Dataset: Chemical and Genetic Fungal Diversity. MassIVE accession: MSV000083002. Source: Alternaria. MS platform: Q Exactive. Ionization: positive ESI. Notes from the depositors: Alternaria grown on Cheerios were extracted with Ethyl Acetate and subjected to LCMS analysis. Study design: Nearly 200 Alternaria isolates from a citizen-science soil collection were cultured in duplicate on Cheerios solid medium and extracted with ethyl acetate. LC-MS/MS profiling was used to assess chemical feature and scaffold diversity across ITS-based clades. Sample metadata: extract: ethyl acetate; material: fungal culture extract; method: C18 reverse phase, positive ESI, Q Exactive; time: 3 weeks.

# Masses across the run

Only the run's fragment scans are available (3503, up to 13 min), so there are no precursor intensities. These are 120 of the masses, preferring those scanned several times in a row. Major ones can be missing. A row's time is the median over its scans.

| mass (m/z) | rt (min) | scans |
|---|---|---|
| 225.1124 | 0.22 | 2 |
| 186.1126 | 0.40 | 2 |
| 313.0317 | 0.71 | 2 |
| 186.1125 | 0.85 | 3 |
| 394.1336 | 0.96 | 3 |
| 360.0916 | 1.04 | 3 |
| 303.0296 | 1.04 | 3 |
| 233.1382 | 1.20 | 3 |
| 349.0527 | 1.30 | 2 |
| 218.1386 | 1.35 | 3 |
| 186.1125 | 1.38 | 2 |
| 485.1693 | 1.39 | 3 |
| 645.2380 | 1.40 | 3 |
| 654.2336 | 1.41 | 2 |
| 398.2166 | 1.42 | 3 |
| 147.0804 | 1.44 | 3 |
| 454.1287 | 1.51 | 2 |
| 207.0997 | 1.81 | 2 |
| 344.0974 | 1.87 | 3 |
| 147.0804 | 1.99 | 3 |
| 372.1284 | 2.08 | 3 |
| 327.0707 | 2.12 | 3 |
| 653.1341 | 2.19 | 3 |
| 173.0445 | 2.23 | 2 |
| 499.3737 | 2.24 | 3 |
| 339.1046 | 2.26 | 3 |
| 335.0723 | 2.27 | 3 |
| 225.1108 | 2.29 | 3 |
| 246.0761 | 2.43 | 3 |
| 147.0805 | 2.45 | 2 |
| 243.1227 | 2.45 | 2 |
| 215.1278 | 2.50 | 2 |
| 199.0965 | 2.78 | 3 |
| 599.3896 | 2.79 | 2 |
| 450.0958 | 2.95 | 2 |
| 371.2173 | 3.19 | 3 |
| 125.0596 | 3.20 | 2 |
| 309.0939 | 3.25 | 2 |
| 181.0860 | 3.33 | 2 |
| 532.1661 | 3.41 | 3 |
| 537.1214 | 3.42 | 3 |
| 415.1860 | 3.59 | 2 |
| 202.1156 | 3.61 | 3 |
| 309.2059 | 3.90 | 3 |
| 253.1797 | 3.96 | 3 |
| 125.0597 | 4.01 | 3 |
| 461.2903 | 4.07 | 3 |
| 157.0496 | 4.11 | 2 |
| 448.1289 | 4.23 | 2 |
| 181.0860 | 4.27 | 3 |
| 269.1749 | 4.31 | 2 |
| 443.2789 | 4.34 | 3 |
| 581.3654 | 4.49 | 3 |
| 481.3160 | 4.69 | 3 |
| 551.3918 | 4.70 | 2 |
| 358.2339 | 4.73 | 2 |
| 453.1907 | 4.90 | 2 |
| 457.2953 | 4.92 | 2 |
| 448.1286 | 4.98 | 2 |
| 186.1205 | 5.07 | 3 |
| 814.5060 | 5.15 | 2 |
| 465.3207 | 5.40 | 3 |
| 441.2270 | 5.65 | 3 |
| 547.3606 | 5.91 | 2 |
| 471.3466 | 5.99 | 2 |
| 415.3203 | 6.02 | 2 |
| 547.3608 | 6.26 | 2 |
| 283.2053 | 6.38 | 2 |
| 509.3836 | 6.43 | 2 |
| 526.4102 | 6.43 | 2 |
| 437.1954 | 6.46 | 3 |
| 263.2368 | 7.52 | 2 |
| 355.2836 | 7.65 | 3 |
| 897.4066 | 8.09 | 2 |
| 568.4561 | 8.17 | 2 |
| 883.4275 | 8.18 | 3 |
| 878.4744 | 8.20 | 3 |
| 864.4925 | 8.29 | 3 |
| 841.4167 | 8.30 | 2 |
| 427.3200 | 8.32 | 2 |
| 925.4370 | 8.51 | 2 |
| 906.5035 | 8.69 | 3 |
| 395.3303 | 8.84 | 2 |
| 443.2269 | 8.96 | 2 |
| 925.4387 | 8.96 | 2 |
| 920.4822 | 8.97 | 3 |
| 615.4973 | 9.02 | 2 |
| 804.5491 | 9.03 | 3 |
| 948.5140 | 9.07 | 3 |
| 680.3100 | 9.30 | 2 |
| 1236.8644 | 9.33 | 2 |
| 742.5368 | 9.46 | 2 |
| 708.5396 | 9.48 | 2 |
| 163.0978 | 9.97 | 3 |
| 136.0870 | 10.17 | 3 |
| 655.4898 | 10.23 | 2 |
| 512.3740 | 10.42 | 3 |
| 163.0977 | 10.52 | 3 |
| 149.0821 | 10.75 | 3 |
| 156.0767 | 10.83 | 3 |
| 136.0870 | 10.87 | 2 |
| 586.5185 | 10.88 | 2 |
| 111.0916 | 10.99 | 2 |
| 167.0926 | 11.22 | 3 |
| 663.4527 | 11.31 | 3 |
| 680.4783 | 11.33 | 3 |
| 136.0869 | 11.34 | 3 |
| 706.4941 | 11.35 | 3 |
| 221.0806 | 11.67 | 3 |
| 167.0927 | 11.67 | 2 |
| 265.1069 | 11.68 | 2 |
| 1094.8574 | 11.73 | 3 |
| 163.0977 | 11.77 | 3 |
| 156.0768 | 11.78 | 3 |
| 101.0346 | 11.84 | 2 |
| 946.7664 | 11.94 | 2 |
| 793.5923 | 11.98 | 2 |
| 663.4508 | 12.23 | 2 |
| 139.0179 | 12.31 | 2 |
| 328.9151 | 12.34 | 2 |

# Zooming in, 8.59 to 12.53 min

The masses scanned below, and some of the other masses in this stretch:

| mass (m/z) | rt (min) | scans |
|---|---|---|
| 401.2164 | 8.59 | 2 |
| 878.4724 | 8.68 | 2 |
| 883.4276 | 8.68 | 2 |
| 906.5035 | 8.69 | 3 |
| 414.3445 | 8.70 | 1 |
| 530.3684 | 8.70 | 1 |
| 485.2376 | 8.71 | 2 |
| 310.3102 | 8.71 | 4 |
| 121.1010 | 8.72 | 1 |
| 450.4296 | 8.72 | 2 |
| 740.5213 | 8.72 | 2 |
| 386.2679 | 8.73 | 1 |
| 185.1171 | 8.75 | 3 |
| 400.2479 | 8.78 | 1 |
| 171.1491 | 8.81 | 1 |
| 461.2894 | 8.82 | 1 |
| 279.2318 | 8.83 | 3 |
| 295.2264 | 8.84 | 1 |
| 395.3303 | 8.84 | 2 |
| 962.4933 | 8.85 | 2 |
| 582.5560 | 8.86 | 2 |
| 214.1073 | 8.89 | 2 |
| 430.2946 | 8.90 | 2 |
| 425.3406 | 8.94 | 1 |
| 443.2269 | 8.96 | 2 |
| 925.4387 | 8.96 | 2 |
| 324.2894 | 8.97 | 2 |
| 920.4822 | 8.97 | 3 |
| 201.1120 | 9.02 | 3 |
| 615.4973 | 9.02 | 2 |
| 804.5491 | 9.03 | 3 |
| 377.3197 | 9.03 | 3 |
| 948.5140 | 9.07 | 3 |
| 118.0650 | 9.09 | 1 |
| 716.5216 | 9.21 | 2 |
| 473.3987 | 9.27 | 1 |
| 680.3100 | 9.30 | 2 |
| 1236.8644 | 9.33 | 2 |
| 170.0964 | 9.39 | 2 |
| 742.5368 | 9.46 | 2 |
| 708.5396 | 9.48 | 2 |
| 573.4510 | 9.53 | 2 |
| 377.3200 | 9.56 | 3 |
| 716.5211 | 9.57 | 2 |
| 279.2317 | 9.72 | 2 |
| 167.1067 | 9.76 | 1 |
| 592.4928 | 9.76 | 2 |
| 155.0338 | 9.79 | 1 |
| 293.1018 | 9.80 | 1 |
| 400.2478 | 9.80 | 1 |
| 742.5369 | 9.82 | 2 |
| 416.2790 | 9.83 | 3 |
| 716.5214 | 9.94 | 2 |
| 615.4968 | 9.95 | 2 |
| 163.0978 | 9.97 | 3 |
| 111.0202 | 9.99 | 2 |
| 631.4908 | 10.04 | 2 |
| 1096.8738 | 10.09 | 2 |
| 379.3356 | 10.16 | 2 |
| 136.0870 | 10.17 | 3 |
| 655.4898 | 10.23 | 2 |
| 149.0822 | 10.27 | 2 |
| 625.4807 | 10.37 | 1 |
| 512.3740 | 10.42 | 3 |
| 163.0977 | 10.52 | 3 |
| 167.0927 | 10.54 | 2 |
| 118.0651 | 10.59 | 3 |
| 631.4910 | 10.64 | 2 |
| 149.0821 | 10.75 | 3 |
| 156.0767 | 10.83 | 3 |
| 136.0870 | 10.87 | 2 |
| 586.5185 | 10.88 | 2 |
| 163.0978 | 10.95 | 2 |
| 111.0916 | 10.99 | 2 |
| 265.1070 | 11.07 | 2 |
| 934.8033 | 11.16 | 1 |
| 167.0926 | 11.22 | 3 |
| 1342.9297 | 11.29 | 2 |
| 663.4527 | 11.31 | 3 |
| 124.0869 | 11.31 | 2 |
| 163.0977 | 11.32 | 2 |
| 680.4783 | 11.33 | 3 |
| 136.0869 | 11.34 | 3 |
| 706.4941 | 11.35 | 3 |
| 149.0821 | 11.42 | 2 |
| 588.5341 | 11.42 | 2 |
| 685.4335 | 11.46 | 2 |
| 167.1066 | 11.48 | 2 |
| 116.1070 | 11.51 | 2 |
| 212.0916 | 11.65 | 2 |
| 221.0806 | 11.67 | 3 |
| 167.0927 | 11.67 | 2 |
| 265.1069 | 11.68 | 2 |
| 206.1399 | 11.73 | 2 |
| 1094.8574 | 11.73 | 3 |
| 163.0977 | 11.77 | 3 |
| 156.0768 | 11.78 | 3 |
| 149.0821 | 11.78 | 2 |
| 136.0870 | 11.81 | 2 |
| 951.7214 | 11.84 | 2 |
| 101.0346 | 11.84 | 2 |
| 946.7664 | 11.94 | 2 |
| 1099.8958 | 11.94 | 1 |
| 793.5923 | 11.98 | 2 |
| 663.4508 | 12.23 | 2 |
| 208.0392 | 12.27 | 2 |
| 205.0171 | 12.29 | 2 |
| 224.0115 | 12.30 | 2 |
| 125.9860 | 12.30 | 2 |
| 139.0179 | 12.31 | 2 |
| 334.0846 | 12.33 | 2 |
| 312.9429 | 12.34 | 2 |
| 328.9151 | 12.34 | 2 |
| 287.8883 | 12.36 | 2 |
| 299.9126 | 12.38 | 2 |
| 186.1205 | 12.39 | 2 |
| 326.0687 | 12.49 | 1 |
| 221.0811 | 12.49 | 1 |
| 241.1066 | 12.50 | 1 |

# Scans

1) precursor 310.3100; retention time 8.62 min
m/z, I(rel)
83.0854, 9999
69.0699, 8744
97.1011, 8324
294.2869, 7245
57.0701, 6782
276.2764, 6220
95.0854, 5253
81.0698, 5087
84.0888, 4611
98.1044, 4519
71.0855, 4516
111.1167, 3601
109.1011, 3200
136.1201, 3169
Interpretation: Tentatively the lipid FA 20:1 amide (C20H39NO, [M+H]+). Confidence 0.61.
Peak assignments:
  111.1167: C8H15+
  109.1011: C8H13+
  97.1011: C7H13+
  95.0854: C7H11+
  83.0854: C6H11+
  81.0698: C6H9+
  71.0855: C5H11+
  69.0699: C5H9+
  57.0701: C4H9+

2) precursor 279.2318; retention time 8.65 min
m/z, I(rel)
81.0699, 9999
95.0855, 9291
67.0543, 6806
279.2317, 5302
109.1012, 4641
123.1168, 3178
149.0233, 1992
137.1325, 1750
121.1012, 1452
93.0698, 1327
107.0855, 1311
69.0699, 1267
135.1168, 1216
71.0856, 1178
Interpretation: Composition C18H31O2+; not identified further. Confidence 1.00.
Peak assignments:
  279.2317: C18H31O2+ (precursor)
  137.1325: C10H17+
  135.1168: C10H15+
  123.1168: C9H15+
  109.1012: C8H13+
  107.0855: C8H11+
  95.0855: C7H11+
  93.0698: C7H9+
  81.0699: C6H9+
  71.0856: C5H11+
  69.0699: C5H9+
  67.0543: C5H7+

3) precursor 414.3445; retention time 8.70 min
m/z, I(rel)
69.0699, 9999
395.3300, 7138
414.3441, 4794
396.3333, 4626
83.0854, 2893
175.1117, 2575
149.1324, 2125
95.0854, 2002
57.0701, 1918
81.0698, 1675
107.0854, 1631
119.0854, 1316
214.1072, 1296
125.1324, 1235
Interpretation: Ion formula probably C28H45O2+. What was isolated is the M+1 isotope of that ion. Confidence 0.67.

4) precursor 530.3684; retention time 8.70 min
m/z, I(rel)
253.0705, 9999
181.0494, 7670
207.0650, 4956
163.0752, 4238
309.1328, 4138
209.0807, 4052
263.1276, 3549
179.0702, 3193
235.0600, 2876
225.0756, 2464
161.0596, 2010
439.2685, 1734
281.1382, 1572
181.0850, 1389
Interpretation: C28H52NO8+; most likely C28H48O8 as [M+NH4]+. No structure assigned. Confidence 0.87.
Peak assignments:
  281.1382: C15H21O5+
  263.1276: C15H19O4+
  253.0705: C12H13O6+
  235.0600: C12H11O5+
  225.0756: C11H13O5+
  209.0807: C11H13O4+
  207.0650: C11H11O4+
  181.0850: C10H13O3+
  181.0494: C9H9O4+
  179.0702: C10H11O3+
  163.0752: C10H11O2+
  161.0596: C10H9O2+

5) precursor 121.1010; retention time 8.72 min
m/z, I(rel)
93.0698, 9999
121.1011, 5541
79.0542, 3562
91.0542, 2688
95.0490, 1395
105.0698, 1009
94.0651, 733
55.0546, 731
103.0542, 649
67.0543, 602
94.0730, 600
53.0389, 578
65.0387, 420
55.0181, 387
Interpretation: Composition C9H13+; not identified further. Confidence 1.00.
Peak assignments:
  105.0698: C8H9+ loss of CH4
  93.0698: C7H9+ loss of C2H4
  91.0542: C7H7+ loss of C2H6
  79.0542: C6H7+ loss of C3H6
  67.0543: C5H7+ loss of C4H6
  65.0387: C5H5+ loss of C4H8
  55.0546: C4H7+ loss of C5H6
  53.0389: C4H5+ loss of C5H8

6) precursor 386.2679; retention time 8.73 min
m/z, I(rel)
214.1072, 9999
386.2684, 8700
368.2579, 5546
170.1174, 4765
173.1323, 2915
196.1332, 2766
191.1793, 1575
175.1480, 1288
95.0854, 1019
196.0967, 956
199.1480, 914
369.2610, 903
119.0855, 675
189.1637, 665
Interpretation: C24H36NO3+; most likely C24H35NO3 as [M+H]+. No structure assigned. Confidence 0.91.
Peak assignments:
  386.2684: C24H36NO3+ (precursor)
  368.2579: C24H34NO2+ loss of H2O
  199.1480: C15H19+
  196.1332: C11H18NO2+
  196.0967: C10H14NO3+
  191.1793: C14H23+
  189.1637: C14H21+
  175.1480: C13H19+
  173.1323: C13H17+
  170.1174: C9H16NO2+
  119.0855: C9H11+
  95.0854: C7H11+

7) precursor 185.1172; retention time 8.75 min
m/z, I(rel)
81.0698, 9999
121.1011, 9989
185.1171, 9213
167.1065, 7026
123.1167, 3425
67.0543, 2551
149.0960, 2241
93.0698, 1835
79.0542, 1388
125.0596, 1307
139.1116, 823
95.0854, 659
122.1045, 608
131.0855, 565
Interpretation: C10H17O3+; most likely C10H16O3 as [M+H]+. No structure assigned. Confidence 0.94.
Peak assignments:
  185.1171: C10H17O3+ (precursor)
  167.1065: C10H15O2+ loss of H2O
  149.0960: C10H13O+ loss of 2 H2O
  139.1116: C9H15O+ loss of CH2O2
  131.0855: C10H11+ loss of 3 H2O
  125.0596: C7H9O2+ loss of C3H8O
  123.1167: C9H15+ loss of CH2O3
  95.0854: C7H11+ loss of C3H6O3
  93.0698: C7H9+ loss of C3H8O3
  81.0698: C6H9+
  79.0542: C6H7+
  67.0543: C5H7+

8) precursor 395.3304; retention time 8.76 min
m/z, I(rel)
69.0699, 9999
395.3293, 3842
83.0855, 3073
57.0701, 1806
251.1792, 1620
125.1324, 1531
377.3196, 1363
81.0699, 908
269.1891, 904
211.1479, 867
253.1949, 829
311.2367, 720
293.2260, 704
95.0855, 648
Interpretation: Composition C28H43O+; not identified further. Confidence 1.00.
Peak assignments:
  395.3293: C28H43O+ (precursor)
  377.3196: C28H41+ loss of H2O
  311.2367: C22H31O+ loss of C6H12
  293.2260: C22H29+
  269.1891: C19H25O+
  253.1949: C19H25+
  251.1792: C19H23+
  211.1479: C16H19+
  125.1324: C9H17+
  95.0855: C7H11+
  83.0855: C6H11+
  81.0699: C6H9+
  69.0699: C5H9+
  57.0701: C4H9+

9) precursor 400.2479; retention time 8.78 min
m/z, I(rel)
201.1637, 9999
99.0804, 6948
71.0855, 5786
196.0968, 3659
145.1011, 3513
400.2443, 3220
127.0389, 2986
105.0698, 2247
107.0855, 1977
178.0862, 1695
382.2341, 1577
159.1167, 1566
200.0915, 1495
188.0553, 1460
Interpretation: Tentative: Altersetin (C24H33NO4, [M+H]+), CC=CC=CC1C=CC2CC(C)CCC2C1(C)C(O)=C1C(=O)C(C(C)O)N=C1O, or a close isomer. The spectrum does not separate it from CC=CC=CC1C=CC2CC(C)CCC2C1(C)C(=O)c1c(O)[nH]c(C(C)O)c1O.
Peak assignments:
  400.2443: C24H34NO4+ (precursor)
  201.1637: C15H21+
  196.0968: C10H14NO3+
  178.0862: C10H12NO2+
  159.1167: C12H15+
  145.1011: C11H13+
  107.0855: C8H11+
  105.0698: C8H9+

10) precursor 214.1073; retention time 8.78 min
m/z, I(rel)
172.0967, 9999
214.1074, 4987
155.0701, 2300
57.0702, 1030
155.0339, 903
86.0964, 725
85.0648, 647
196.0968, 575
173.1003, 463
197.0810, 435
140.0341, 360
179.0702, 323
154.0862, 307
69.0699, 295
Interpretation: Composition C10H16NO4+; not identified further. Confidence 1.00.
Peak assignments:
  214.1074: C10H16NO4+ (precursor)
  197.0810: C10H13O4+ loss of NH3
  196.0968: C10H14NO3+ loss of H2O
  172.0967: C8H14NO3+ loss of C2H2O
  155.0701: C8H11O3+ loss of C2H5NO
  155.0339: C7H7O4+ loss of C3H9N
  86.0964: C5H12N+
  85.0648: C5H9O+
  57.0702: C4H9+

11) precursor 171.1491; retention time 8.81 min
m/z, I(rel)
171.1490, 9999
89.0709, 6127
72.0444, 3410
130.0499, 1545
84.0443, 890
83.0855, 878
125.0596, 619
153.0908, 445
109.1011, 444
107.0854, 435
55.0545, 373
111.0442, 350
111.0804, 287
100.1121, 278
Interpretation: C9H19N2O+; most likely C9H18N2O as [M+H]+. No structure assigned. Confidence 0.94.
Structure candidates for C9H18N2O [M+H]+, most likely first:
  3-Cyclohexyl-1,1-dimethylurea, CN(C)C(=O)NC1CCCCC1, p=0.14
  other, p=0.86
Peak assignments:
  171.1490: C9H19N2O+ (precursor)
  111.0804: C7H11O+ loss of C2H8N2
  109.1011: C8H13+ loss of CH6N2O
  107.0854: C8H11+
  100.1121: C6H14N+ loss of C3H5NO
  89.0709: C3H9N2O+ loss of C6H10
  84.0443: C4H6NO+ loss of C5H13N
  83.0855: C6H11+ loss of C3H8N2O
  72.0444: C3H6NO+ loss of C6H13N
  55.0545: C4H7+

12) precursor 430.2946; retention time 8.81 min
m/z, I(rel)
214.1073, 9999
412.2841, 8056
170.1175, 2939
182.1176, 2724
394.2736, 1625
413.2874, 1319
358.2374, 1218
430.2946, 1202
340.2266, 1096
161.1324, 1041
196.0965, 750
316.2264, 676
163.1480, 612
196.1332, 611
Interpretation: [M+H]+ of C26H39NO4; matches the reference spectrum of CCC(C)c1c(O)c(C(=O)C2C3C(C)CC(C)CC3C=CC2C2(C)OC2C)c(O)n1C.
Peak assignments:
  430.2946: C26H40NO4+ (precursor)
  412.2841: C26H38NO3+ loss of H2O
  394.2736: C26H36NO2+ loss of 2 H2O
  358.2374: C22H32NO3+ from *C1C=CC2CC(C)CC(C)C2C1C(=O)c1c(O)c(C(C)CC)n(C)c1O
  340.2266: C22H30NO2+ loss of C4H10O2
  316.2264: C20H30NO2+
  214.1073: C10H16NO4+
  196.1332: C11H18NO2+
  196.0965: C10H14NO3+ from *C(=O)c1c(O)c(C(C)CC)n(C)c1O
  182.1176: C10H16NO2+
  170.1175: C9H16NO2+ from *c1c(O)c(C(C)CC)n(C)c1O
  163.1480: C12H19+
  161.1324: C12H17+

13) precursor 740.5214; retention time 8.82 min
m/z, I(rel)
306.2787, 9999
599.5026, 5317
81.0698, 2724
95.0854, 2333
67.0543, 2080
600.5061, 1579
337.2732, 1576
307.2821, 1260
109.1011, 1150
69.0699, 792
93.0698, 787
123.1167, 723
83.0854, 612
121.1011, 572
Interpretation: PE 36:4, C41H74NO8P, [M+H]+; phosphatidylethanolamine by its class-specific fragments. Only the total of carbons and double bonds is known.
Peak assignments:
  599.5026: C39H67O4+
  337.2732: C21H37O3+
  306.2787: C20H36NO+
  123.1167: C9H15+
  109.1011: C8H13+
  95.0854: C7H11+
  93.0698: C7H9+
  83.0854: C6H11+
  81.0698: C6H9+
  69.0699: C5H9+
  67.0543: C5H7+

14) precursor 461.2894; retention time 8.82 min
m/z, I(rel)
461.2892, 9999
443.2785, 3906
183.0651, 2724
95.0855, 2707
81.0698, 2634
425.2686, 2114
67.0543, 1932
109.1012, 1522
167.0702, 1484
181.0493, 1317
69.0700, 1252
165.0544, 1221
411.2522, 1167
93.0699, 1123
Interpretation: Composition C27H41O6+; not identified further. Confidence 0.99.
Peak assignments:
  461.2892: C27H41O6+ (precursor)
  443.2785: C27H39O5+ loss of H2O
  425.2686: C27H37O4+ loss of 2 H2O
  411.2522: C26H35O4+
  183.0651: C9H11O4+
  181.0493: C9H9O4+
  167.0702: C9H11O3+
  165.0544: C9H9O3+
  109.1012: C8H13+
  95.0855: C7H11+
  93.0699: C7H9+
  81.0698: C6H9+
  69.0700: C5H9+
  67.0543: C5H7+

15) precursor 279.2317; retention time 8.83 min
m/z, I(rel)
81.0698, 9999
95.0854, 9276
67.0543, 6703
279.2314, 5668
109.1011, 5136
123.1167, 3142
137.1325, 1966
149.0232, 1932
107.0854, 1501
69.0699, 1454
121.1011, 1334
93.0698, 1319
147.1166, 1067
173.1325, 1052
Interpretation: Composition C18H31O2+; not identified further. Confidence 1.00.
Peak assignments:
  279.2314: C18H31O2+ (precursor)
  147.1166: C11H15+
  137.1325: C10H17+
  123.1167: C9H15+
  109.1011: C8H13+
  107.0854: C8H11+
  95.0854: C7H11+
  93.0698: C7H9+
  81.0698: C6H9+
  69.0699: C5H9+
  67.0543: C5H7+

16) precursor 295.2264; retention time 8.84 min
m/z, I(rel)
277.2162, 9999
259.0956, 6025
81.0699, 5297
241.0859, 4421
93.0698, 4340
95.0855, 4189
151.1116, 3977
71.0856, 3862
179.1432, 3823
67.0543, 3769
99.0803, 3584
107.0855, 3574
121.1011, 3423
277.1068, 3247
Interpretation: Composition C18H31O3+; not identified further. May be an in-source fragment. Confidence 1.00.
Peak assignments:
  277.2162: C18H29O2+ loss of H2O
  179.1432: C12H19O+
  151.1116: C10H15O+
  107.0855: C8H11+
  99.0803: C6H11O+
  95.0855: C7H11+
  93.0698: C7H9+
  81.0699: C6H9+
  71.0856: C5H11+
  67.0543: C5H7+

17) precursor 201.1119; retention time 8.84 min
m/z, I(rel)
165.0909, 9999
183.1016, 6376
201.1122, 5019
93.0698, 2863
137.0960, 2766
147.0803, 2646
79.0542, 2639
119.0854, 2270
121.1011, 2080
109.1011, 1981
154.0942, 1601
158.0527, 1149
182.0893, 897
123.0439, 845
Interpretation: Composition C10H17O4+; not identified further. Confidence 1.00.
Peak assignments:
  201.1122: C10H17O4+ (precursor)
  183.1016: C10H15O3+ loss of H2O
  165.0909: C10H13O2+ loss of 2 H2O
  147.0803: C10H11O+ loss of 3 H2O
  137.0960: C9H13O+ loss of CH2O2 + H2O
  123.0439: C7H7O2+
  119.0854: C9H11+
  109.1011: C8H13+ loss of C2H4O4
  93.0698: C7H9+
  79.0542: C6H7+

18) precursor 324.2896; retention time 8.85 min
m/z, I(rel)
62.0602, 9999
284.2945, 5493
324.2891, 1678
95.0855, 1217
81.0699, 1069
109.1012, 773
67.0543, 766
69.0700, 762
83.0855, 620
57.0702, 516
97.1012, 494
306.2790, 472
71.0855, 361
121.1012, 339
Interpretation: N-acylethanolamine; NAE 18:2; C20H37NO2; [M+H]+.
Peak assignments:
  324.2891: C20H38NO2+ (precursor)
  306.2790: C20H36NO+ loss of H2O
  109.1012: C8H13+
  97.1012: C7H13+
  95.0855: C7H11+
  83.0855: C6H11+
  81.0699: C6H9+
  69.0700: C5H9+
  67.0543: C5H7+
  62.0602: C2H8NO+
  57.0702: C4H9+

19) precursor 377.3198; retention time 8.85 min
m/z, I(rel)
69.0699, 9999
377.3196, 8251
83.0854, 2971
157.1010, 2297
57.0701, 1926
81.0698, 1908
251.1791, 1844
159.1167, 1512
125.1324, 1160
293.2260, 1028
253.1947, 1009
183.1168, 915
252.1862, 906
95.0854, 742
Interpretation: Composition C28H41+; not identified further. Confidence 1.00. Likely class: Steroids and steroid derivatives.
Peak assignments:
  377.3196: C28H41+ (precursor)
  293.2260: C22H29+ loss of C6H12
  253.1947: C19H25+
  251.1791: C19H23+
  183.1168: C14H15+
  159.1167: C12H15+
  157.1010: C12H13+
  125.1324: C9H17+
  95.0854: C7H11+
  83.0854: C6H11+
  81.0698: C6H9+
  69.0699: C5H9+
  57.0701: C4H9+

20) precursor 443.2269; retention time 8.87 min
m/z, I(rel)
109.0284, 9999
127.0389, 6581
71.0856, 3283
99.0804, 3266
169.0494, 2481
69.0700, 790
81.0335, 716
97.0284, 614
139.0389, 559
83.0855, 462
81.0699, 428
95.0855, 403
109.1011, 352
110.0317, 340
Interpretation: Composition C22H35O9+; not identified further. Confidence 0.97.
Peak assignments:
  169.0494: C8H9O4+
  139.0389: C7H7O3+
  127.0389: C6H7O3+
  109.0284: C6H5O2+
  99.0804: C6H11O+
  97.0284: C5H5O2+
  95.0855: C7H11+
  83.0855: C6H11+
  81.0699: C6H9+
  81.0335: C5H5O+
  71.0856: C5H11+
  69.0700: C5H9+

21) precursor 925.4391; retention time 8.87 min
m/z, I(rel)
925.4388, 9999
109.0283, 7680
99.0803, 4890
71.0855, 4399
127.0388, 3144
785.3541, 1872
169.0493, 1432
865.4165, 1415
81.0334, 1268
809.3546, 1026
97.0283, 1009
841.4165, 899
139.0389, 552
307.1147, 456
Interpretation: C44H70NaO19+; most likely C44H70O19 as [M+Na]+. No structure assigned. Confidence 0.91.
Peak assignments:
  925.4388: C44H70NaO19+ (precursor)
  865.4165: C42H66NaO17+ loss of C2H4O2
  841.4165: C40H66NaO17+ loss of C4H4O2
  809.3546: C38H58NaO17+
  785.3541: C36H58NaO17+
  307.1147: C14H20NaO6+
  169.0493: C8H9O4+
  139.0389: C7H7O3+
  127.0388: C6H7O3+
  109.0283: C6H5O2+
  99.0803: C6H11O+
  97.0283: C5H5O2+
  81.0334: C5H5O+
  71.0855: C5H11+

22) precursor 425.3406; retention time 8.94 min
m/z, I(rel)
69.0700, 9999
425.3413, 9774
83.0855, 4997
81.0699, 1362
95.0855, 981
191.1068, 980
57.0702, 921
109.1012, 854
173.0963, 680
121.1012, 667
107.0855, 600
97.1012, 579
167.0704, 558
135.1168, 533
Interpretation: [M+H]+ of C29H44O2, probably stigmasta-4,22-diene-3,6-dione, CCC(C=CC(C)C1CCC2C3CC(=O)C4=CC(=O)CCC4(C)C3CCC12C)C(C)C. Confidence 0.74.
Structure candidates for C29H44O2 [M+H]+, most likely first:
  stigmasta-4,22-diene-3,6-dione, CCC(C=CC(C)C1CCC2C3CC(=O)C4=CC(=O)CCC4(C)C3CCC12C)C(C)C, p=0.74
  other, p=0.26
Peak assignments:
  425.3413: C29H45O2+ (precursor)
  191.1068: C12H15O2+
  173.0963: C12H13O+
  135.1168: C10H15+
  109.1012: C8H13+
  107.0855: C8H11+
  97.1012: C7H13+
  95.0855: C7H11+
  83.0855: C6H11+
  81.0699: C6H9+
  69.0700: C5H9+
  57.0702: C4H9+

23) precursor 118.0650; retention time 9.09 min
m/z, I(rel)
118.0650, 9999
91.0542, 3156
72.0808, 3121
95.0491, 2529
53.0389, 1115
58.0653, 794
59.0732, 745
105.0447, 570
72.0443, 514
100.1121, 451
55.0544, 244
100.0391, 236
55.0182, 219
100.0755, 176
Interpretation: Ion formula probably C8H8N+.

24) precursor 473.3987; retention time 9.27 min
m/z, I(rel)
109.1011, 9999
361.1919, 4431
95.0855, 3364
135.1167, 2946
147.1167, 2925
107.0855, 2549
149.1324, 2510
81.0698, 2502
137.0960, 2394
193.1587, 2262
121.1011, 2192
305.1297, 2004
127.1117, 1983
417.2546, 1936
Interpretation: C31H53O3+; most likely C31H52O3 as [M+H]+. No structure assigned. Confidence 0.82.
Peak assignments:
  193.1587: C13H21O+
  149.1324: C11H17+
  147.1167: C11H15+
  137.0960: C9H13O+
  135.1167: C10H15+
  127.1117: C8H15O+
  109.1011: C8H13+
  107.0855: C8H11+
  95.0855: C7H11+
  81.0698: C6H9+

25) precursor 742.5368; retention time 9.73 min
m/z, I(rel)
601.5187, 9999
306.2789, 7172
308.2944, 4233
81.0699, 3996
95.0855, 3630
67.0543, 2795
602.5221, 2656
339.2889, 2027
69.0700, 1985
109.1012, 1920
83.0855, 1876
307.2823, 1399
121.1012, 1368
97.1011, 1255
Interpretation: [M+H]+ of PE 36:3, C41H76NO8P (rule-based lipid annotation).
Peak assignments:
  601.5187: C39H69O4+
  339.2889: C21H39O3+
  308.2944: C20H38NO+
  306.2789: C20H36NO+
  109.1012: C8H13+
  97.1011: C7H13+
  95.0855: C7H11+
  83.0855: C6H11+
  81.0699: C6H9+
  69.0700: C5H9+
  67.0543: C5H7+

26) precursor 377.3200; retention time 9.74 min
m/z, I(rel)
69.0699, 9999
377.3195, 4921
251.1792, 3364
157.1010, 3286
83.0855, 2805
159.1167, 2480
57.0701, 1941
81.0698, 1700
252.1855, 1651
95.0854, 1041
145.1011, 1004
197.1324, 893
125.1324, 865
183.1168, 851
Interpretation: Composition C28H41+; not identified further. Confidence 1.00. Likely class: Steroids and steroid derivatives.
Peak assignments:
  377.3195: C28H41+ (precursor)
  251.1792: C19H23+
  197.1324: C15H17+
  183.1168: C14H15+
  159.1167: C12H15+
  157.1010: C12H13+
  145.1011: C11H13+
  125.1324: C9H17+
  95.0854: C7H11+
  83.0855: C6H11+
  81.0698: C6H9+
  69.0699: C5H9+
  57.0701: C4H9+

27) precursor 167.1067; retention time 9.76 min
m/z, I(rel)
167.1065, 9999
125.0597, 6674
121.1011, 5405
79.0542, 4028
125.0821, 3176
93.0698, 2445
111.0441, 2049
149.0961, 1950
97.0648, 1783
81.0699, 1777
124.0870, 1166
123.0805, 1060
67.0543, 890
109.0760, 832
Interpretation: Composition C10H15O2+; not identified further. Confidence 1.00.
Peak assignments:
  167.1065: C10H15O2+ (precursor)
  149.0961: C10H13O+ loss of H2O
  125.0597: C7H9O2+ loss of C3H6
  123.0805: C8H11O+ loss of C2H4O
  111.0441: C6H7O2+ loss of C4H8
  97.0648: C6H9O+ loss of C4H6O
  93.0698: C7H9+ loss of C3H6O2
  81.0699: C6H9+ loss of C4H6O2
  79.0542: C6H7+ loss of C4H8O2
  67.0543: C5H7+

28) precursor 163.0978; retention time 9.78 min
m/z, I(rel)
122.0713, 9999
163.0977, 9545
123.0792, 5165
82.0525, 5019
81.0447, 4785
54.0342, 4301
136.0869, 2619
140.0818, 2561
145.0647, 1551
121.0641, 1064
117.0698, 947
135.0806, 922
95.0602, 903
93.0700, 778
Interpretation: Composition C8H11N4+; not identified further. Confidence 1.00.
Peak assignments:
  163.0977: C8H11N4+ (precursor)
  136.0869: C7H10N3+ loss of HCN
  123.0792: C6H9N3+•
  122.0713: C6H8N3+ loss of C2H3N
  121.0641: C6H7N3+•
  95.0602: C5H7N2+ loss of C3H4N2
  81.0447: C4H5N2+ loss of C4H6N2
  54.0342: C3H4N+

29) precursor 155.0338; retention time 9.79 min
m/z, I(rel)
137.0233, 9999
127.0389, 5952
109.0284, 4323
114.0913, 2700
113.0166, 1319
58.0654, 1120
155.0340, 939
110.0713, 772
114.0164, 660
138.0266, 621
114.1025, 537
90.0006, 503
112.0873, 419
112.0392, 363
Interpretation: C7H7O4+; most likely C7H6O4 as [M+H]+. No structure assigned. Confidence 0.97.
Structure candidates for C7H6O4 [M+H]+, most likely first:
  Xylaric acid, O=C(O)Cc1coccc1=O, p=0.08
  2,3-Dihydroxybenzoic acid, O=C(O)c1cccc(O)c1O, p=0.05
  3,7-Dihydroxytropolone, O=c1c(O)cccc(O)c1O, p=0.03
  other, p=0.84
Peak assignments:
  155.0340: C7H7O4+ (precursor)
  137.0233: C7H5O3+ loss of H2O
  127.0389: C6H7O3+ loss of CO
  109.0284: C6H5O2+ loss of CH2O2

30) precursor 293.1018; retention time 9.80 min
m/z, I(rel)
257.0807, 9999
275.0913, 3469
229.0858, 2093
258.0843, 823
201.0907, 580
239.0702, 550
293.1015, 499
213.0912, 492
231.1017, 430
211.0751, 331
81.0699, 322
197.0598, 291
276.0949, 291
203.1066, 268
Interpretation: [M+H]+ of C15H16O6. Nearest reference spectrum Altenuene, c1c(OC)cc2c(c1O)C(=O)OC1(C)CC(O)C(O)C=C21; the fit is partial, so an isomer is as likely. Belongs to Organoheterocyclic compounds / Benzopyrans.
Peak assignments:
  293.1015: C15H17O6+ (precursor)
  275.0913: C15H15O5+ loss of H2O
  257.0807: C15H13O4+ loss of 2 H2O
  239.0702: C15H11O3+ loss of 3 H2O
  231.1017: C14H15O3+ loss of CH2O3
  229.0858: C14H13O3+ loss of CH2O2 + H2O
  213.0912: C14H13O2+ loss of CH4O4
  203.1066: C13H15O2+ loss of C2H2O4

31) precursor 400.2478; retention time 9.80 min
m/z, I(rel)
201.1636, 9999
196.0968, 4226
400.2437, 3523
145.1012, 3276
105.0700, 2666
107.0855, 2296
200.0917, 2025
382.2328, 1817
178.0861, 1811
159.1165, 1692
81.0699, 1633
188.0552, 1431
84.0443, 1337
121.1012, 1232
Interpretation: C24H33NO4, [M+H]+: Altersetin or an isomer (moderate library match). CC=CC=CC1C=CC2CC(C)CCC2C1(C)C(O)=C1C(=O)C(C(C)O)N=C1O The spectrum does not separate it from CC=CC=CC1C=CC2CC(C)CCC2C1(C)C(=O)c1c(O)[nH]c(C(C)O)c1O. Class: Organoheterocyclic compounds / Pyrrolines.
Peak assignments:
  400.2437: C24H34NO4+ (precursor)
  201.1636: C15H21+
  196.0968: C10H14NO3+
  178.0861: C10H12NO2+
  159.1165: C12H15+
  145.1012: C11H13+
  107.0855: C8H11+
  105.0700: C8H9+
  84.0443: C4H6NO+
  81.0699: C6H9+

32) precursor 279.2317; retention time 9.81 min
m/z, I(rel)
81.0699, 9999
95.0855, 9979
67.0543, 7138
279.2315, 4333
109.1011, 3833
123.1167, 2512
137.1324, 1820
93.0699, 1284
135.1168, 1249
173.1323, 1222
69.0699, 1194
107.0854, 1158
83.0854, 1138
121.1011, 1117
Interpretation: Composition C18H31O2+; not identified further. May be an in-source fragment. Confidence 1.00.
Peak assignments:
  279.2315: C18H31O2+ (precursor)
  137.1324: C10H17+
  135.1168: C10H15+
  123.1167: C9H15+
  109.1011: C8H13+
  107.0854: C8H11+
  95.0855: C7H11+
  93.0699: C7H9+
  83.0854: C6H11+
  81.0699: C6H9+
  69.0699: C5H9+
  67.0543: C5H7+

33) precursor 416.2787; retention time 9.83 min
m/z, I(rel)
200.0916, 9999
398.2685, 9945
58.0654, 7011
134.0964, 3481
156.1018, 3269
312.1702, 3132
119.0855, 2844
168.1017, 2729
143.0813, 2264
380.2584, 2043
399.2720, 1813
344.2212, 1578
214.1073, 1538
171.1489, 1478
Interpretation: C25H38NO4+; most likely C25H37NO4 as [M+H]+. No structure assigned. Confidence 0.99.
Structure candidates for C25H37NO4 [M+H]+, most likely first:
  CC1CC(C)C2C(C=CC(C3(C)OC3C)C2C(=O)C2=C(O)C(C(C)C)N(C)C2=O)C1, p=0.27
  other, p=0.73
Peak assignments:
  398.2685: C25H36NO3+ loss of H2O
  380.2584: C25H34NO2+ loss of 2 H2O
  344.2212: C21H30NO3+ loss of C4H8O
  214.1073: C10H16NO4+
  200.0916: C9H14NO4+
  168.1017: C9H14NO2+
  156.1018: C8H14NO2+
  134.0964: C9H12N+
  119.0855: C9H11+
  58.0654: C3H8N+

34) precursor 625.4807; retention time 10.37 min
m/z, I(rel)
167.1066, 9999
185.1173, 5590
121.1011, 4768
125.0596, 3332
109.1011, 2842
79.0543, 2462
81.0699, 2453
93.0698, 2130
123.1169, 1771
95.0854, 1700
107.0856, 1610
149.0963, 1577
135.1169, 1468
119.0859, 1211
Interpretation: Ion formula probably C38H66NaO5+. This ion alone may not settle the call. Confidence 0.65.
Peak assignments:
  185.1173: C10H17O3+
  167.1066: C10H15O2+
  149.0963: C10H13O+
  135.1169: C10H15+
  125.0596: C7H9O2+
  123.1169: C9H15+
  119.0859: C9H11+
  109.1011: C8H13+
  107.0856: C8H11+
  95.0854: C7H11+
  93.0698: C7H9+
  81.0699: C6H9+
  79.0543: C6H7+

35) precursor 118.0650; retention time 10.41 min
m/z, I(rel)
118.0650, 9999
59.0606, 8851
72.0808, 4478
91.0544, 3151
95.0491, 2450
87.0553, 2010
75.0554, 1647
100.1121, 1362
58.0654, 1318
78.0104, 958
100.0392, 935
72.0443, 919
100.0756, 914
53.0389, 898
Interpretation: Ion formula probably C8H8N+.

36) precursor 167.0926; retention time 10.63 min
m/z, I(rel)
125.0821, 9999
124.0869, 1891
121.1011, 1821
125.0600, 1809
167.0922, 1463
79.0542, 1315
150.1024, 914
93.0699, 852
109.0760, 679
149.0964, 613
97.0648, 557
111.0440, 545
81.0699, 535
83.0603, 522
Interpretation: C7H11N4O+; most likely C7H10N4O as [M+H]+. No structure assigned. Confidence 0.77.
Peak assignments:
  167.0922: C7H11N4O+ (precursor)
  125.0821: C5H9N4+ loss of C2H2O
  124.0869: C6H10N3+ loss of HNCO
  109.0760: C6H9N2+ loss of CH2N2O
  83.0603: C4H7N2+ loss of C3H4N2O

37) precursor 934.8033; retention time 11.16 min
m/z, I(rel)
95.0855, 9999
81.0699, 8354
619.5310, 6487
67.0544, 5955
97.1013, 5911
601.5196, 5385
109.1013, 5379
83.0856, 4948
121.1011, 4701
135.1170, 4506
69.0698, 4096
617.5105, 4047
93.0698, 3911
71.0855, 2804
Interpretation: Fragments with one fitting formula: 135.1170 C10H15+, 109.1013 C8H13+, 97.1013 C7H13+, 95.0855 C7H11+, 93.0698 C7H9+, 83.0856 C6H11+, 81.0699 C6H9+, 71.0855 C5H11+, 69.0698 C5H9+, 67.0544 C5H7+.

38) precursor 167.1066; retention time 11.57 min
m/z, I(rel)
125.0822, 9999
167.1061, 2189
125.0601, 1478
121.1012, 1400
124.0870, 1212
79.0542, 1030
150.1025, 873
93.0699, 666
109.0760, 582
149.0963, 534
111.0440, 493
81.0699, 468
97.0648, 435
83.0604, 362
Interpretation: C10H15O2+; most likely C10H14O2 as [M+H]+. No structure assigned. Some main peaks are unassigned, so the spectrum may be mixed.

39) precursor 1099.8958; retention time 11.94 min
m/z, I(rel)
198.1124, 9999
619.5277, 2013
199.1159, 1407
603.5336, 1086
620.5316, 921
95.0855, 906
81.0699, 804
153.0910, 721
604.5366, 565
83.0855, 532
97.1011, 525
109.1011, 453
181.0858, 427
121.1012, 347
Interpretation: Fragments with one fitting formula: 153.0910 C9H13O2+, 97.1011 C7H13+, 95.0855 C7H11+, 83.0855 C6H11+, 81.0699 C6H9+.

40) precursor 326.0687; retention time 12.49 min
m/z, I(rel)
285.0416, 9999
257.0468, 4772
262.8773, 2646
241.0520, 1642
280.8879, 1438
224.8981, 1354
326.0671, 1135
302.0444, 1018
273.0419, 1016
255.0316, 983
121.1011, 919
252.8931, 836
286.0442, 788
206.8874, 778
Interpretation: Probably not a sample metabolite as such: iron adduct ion, FeC13H20NO5+. Confidence 0.72.

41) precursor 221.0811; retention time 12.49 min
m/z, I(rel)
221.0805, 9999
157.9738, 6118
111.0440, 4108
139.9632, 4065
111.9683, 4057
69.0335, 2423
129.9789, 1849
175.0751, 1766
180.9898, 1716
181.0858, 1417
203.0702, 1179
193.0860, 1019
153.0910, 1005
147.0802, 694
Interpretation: Composition C12H13O4+; not identified further. This scan alone may not settle the call.

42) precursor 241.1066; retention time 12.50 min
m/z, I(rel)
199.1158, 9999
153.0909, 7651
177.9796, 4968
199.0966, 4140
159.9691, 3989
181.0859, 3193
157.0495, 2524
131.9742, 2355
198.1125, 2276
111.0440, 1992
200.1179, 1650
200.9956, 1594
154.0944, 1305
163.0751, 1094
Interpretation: Ion formula probably C12H17O5+. The call may need more than this one scan. Some main peaks are unassigned, so the spectrum may be mixed.

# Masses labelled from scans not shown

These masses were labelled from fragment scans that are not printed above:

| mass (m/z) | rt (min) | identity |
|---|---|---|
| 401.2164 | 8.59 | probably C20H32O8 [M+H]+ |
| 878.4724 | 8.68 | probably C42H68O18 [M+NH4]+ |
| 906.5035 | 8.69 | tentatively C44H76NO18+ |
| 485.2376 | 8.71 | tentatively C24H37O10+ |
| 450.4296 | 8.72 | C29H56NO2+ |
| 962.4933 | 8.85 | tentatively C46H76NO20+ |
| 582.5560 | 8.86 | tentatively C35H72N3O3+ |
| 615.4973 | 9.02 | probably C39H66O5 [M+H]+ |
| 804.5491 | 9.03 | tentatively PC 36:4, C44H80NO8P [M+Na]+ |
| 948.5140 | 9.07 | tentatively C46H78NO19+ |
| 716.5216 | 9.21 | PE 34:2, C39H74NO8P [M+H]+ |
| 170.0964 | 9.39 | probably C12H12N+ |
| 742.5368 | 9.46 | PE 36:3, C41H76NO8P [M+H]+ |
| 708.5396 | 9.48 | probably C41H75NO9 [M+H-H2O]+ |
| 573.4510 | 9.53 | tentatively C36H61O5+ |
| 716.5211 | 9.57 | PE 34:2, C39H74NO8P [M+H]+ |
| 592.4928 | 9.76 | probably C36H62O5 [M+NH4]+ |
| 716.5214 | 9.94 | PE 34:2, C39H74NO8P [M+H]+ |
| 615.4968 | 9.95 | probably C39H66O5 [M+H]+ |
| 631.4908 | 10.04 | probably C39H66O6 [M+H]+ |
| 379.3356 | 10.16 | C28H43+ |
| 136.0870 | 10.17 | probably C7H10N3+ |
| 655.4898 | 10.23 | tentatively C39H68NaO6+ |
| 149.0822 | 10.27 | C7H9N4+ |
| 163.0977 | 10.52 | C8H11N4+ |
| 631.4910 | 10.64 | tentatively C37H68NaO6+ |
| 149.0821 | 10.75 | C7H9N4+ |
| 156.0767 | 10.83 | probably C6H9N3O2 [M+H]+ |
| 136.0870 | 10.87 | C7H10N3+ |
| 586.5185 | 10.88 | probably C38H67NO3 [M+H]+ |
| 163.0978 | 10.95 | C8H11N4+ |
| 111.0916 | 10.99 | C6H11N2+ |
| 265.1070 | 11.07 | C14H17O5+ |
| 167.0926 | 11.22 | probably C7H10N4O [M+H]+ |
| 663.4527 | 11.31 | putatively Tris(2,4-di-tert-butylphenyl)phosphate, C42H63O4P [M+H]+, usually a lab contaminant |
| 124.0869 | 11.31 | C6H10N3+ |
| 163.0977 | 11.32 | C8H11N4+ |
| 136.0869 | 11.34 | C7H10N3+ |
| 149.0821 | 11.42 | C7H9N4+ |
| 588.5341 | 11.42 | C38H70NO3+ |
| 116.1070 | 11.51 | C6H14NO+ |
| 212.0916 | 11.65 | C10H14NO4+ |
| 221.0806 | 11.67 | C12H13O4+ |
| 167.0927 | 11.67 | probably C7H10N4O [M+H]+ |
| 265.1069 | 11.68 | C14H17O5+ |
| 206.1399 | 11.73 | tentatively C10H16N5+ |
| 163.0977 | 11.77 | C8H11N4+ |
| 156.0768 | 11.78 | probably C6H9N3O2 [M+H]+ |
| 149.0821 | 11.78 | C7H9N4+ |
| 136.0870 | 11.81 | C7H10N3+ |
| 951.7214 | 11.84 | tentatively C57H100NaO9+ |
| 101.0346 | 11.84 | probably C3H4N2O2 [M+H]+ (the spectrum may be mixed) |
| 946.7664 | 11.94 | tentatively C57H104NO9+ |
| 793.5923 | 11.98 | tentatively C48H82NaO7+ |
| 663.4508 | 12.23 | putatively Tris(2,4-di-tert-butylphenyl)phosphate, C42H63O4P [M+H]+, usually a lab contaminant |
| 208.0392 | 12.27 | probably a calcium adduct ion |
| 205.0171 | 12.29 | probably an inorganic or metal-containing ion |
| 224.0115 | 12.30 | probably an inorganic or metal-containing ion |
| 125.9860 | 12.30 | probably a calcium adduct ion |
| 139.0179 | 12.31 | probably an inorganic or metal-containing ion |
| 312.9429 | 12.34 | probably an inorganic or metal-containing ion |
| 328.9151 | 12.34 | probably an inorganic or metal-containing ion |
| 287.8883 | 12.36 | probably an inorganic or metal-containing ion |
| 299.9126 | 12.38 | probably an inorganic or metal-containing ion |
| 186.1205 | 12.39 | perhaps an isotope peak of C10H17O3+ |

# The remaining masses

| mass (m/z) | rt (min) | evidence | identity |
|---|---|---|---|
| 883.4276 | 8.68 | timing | probably [M+Na]+ of the molecule that gives 878.4724 (C42H68O18) |
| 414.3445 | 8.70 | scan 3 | perhaps an isotope peak of C28H45O2+ |
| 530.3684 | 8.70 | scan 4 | probably C28H48O8 [M+NH4]+ |
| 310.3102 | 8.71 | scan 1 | tentatively FA 20:1 amide, C20H39NO [M+H]+ |
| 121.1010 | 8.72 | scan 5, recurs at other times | C9H13+ (perhaps background, or a peak's tail) |
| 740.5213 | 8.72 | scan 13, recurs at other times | PE 36:4, C41H74NO8P [M+H]+ (perhaps background, or a peak's tail) |
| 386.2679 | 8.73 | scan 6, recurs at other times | probably C24H35NO3 [M+H]+ (perhaps background, or a peak's tail) |
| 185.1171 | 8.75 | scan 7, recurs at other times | probably C10H16O3 [M+H]+ (perhaps background, or a peak's tail) |
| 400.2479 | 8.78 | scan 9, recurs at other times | tentatively Altersetin or an isomer, C24H33NO4 [M+H]+ (perhaps background, or a peak's tail) |
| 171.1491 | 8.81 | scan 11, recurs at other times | probably C9H18N2O [M+H]+ (perhaps background, or a peak's tail) |
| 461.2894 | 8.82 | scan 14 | C27H41O6+ |
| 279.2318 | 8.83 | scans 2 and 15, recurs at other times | C18H31O2+ (perhaps background, or a peak's tail) |
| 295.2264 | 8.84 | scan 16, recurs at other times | C18H31O3+ (perhaps background, or a peak's tail) |
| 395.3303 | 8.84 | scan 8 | C28H43O+ |
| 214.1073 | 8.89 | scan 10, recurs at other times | C10H16NO4+ (perhaps background, or a peak's tail) |
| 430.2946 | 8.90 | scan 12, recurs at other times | putatively CCC(C)c1c(O)c(C(=O)C2C3C(C)CC(C)CC3C=CC2C2(C)OC2C)c(O)n1C, C26H39NO4 [M+H]+ (perhaps background, or a peak's tail) |
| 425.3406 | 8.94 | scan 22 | likely stigmasta-4,22-diene-3,6-dione, C29H44O2 [M+H]+ |
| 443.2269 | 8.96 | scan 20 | C22H35O9+ |
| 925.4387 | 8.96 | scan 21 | probably C44H70O19 [M+Na]+ |
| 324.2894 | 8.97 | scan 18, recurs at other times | NAE 18:2, C20H37NO2 [M+H]+ (perhaps background, or a peak's tail) |
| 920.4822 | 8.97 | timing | probably [M+NH4]+ of the molecule that gives 925.4387 (C44H70O19) |
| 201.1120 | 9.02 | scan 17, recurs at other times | C10H17O4+ (perhaps background, or a peak's tail) |
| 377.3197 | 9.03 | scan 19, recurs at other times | C28H41+ (perhaps background, or a peak's tail) |
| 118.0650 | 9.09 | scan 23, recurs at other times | tentatively C8H8N+ (perhaps background, or a peak's tail) |
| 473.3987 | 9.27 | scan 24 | probably C31H52O3 [M+H]+ |
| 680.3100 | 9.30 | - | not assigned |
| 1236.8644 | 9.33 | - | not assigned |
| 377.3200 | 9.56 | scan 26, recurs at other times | C28H41+ (perhaps background, or a peak's tail) |
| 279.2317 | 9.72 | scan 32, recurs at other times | C18H31O2+ (perhaps background, or a peak's tail) |
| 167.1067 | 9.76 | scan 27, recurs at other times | C10H15O2+ (perhaps background, or a peak's tail) |
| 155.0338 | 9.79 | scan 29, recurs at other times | probably C7H6O4 [M+H]+ (perhaps background, or a peak's tail) |
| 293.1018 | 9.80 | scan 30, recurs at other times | tentatively Altenuene or an isomer, C15H16O6 [M+H]+ (perhaps background, or a peak's tail) |
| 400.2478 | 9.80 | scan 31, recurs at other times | tentatively Altersetin or an isomer, C24H33NO4 [M+H]+ (perhaps background, or a peak's tail) |
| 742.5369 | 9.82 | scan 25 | PE 36:3, C41H76NO8P [M+H]+ |
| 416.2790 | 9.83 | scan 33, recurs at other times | probably C25H37NO4 [M+H]+ (perhaps background, or a peak's tail) |
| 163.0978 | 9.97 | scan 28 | C8H11N4+ |
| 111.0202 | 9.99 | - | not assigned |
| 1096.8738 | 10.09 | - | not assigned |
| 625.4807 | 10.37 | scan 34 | tentatively C38H66NaO5+ |
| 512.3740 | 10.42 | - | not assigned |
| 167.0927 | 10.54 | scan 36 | probably C7H10N4O [M+H]+ |
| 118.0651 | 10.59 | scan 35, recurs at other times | tentatively C8H8N+ (perhaps background, or a peak's tail) |
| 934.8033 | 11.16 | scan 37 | not assigned |
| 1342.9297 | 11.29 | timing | probably [2M+NH4]+ of the molecule that gives 663.4527 (putatively Tris(2,4-di-tert-butylphenyl)phosphate), usually a lab contaminant |
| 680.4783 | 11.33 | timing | probably [M+NH4]+ of the molecule that gives 663.4527 (putatively Tris(2,4-di-tert-butylphenyl)phosphate), usually a lab contaminant |
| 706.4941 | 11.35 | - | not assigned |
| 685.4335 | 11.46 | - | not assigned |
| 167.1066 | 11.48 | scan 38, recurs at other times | probably C10H14O2 [M+H]+ (the spectrum may be mixed) (perhaps background, or a peak's tail) |
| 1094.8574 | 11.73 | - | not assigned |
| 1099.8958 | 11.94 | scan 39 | not assigned |
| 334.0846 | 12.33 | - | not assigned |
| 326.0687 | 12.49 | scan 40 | probably an iron adduct ion |
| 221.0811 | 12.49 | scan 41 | probably C12H13O4+ |
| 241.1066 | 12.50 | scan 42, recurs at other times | tentatively C12H17O5+ (the spectrum may be mixed) (perhaps background, or a peak's tail) |

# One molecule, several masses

- At 8.68 min, 2 masses probably come from one molecule, C42H68O18: 878.4724 [M+NH4]+ and 883.4276 [M+Na]+.
- At 8.96 min, 2 masses probably come from one molecule, C44H70O19: 925.4387 [M+Na]+ and 920.4822 [M+NH4]+.
- At 11.31 min, 3 masses probably come from one molecule, putatively Tris(2,4-di-tert-butylphenyl)phosphate (C42H63O4P), usually a lab contaminant: 663.4527 [M+H]+, 680.4783 [M+NH4]+ and 1342.9297 [2M+NH4]+.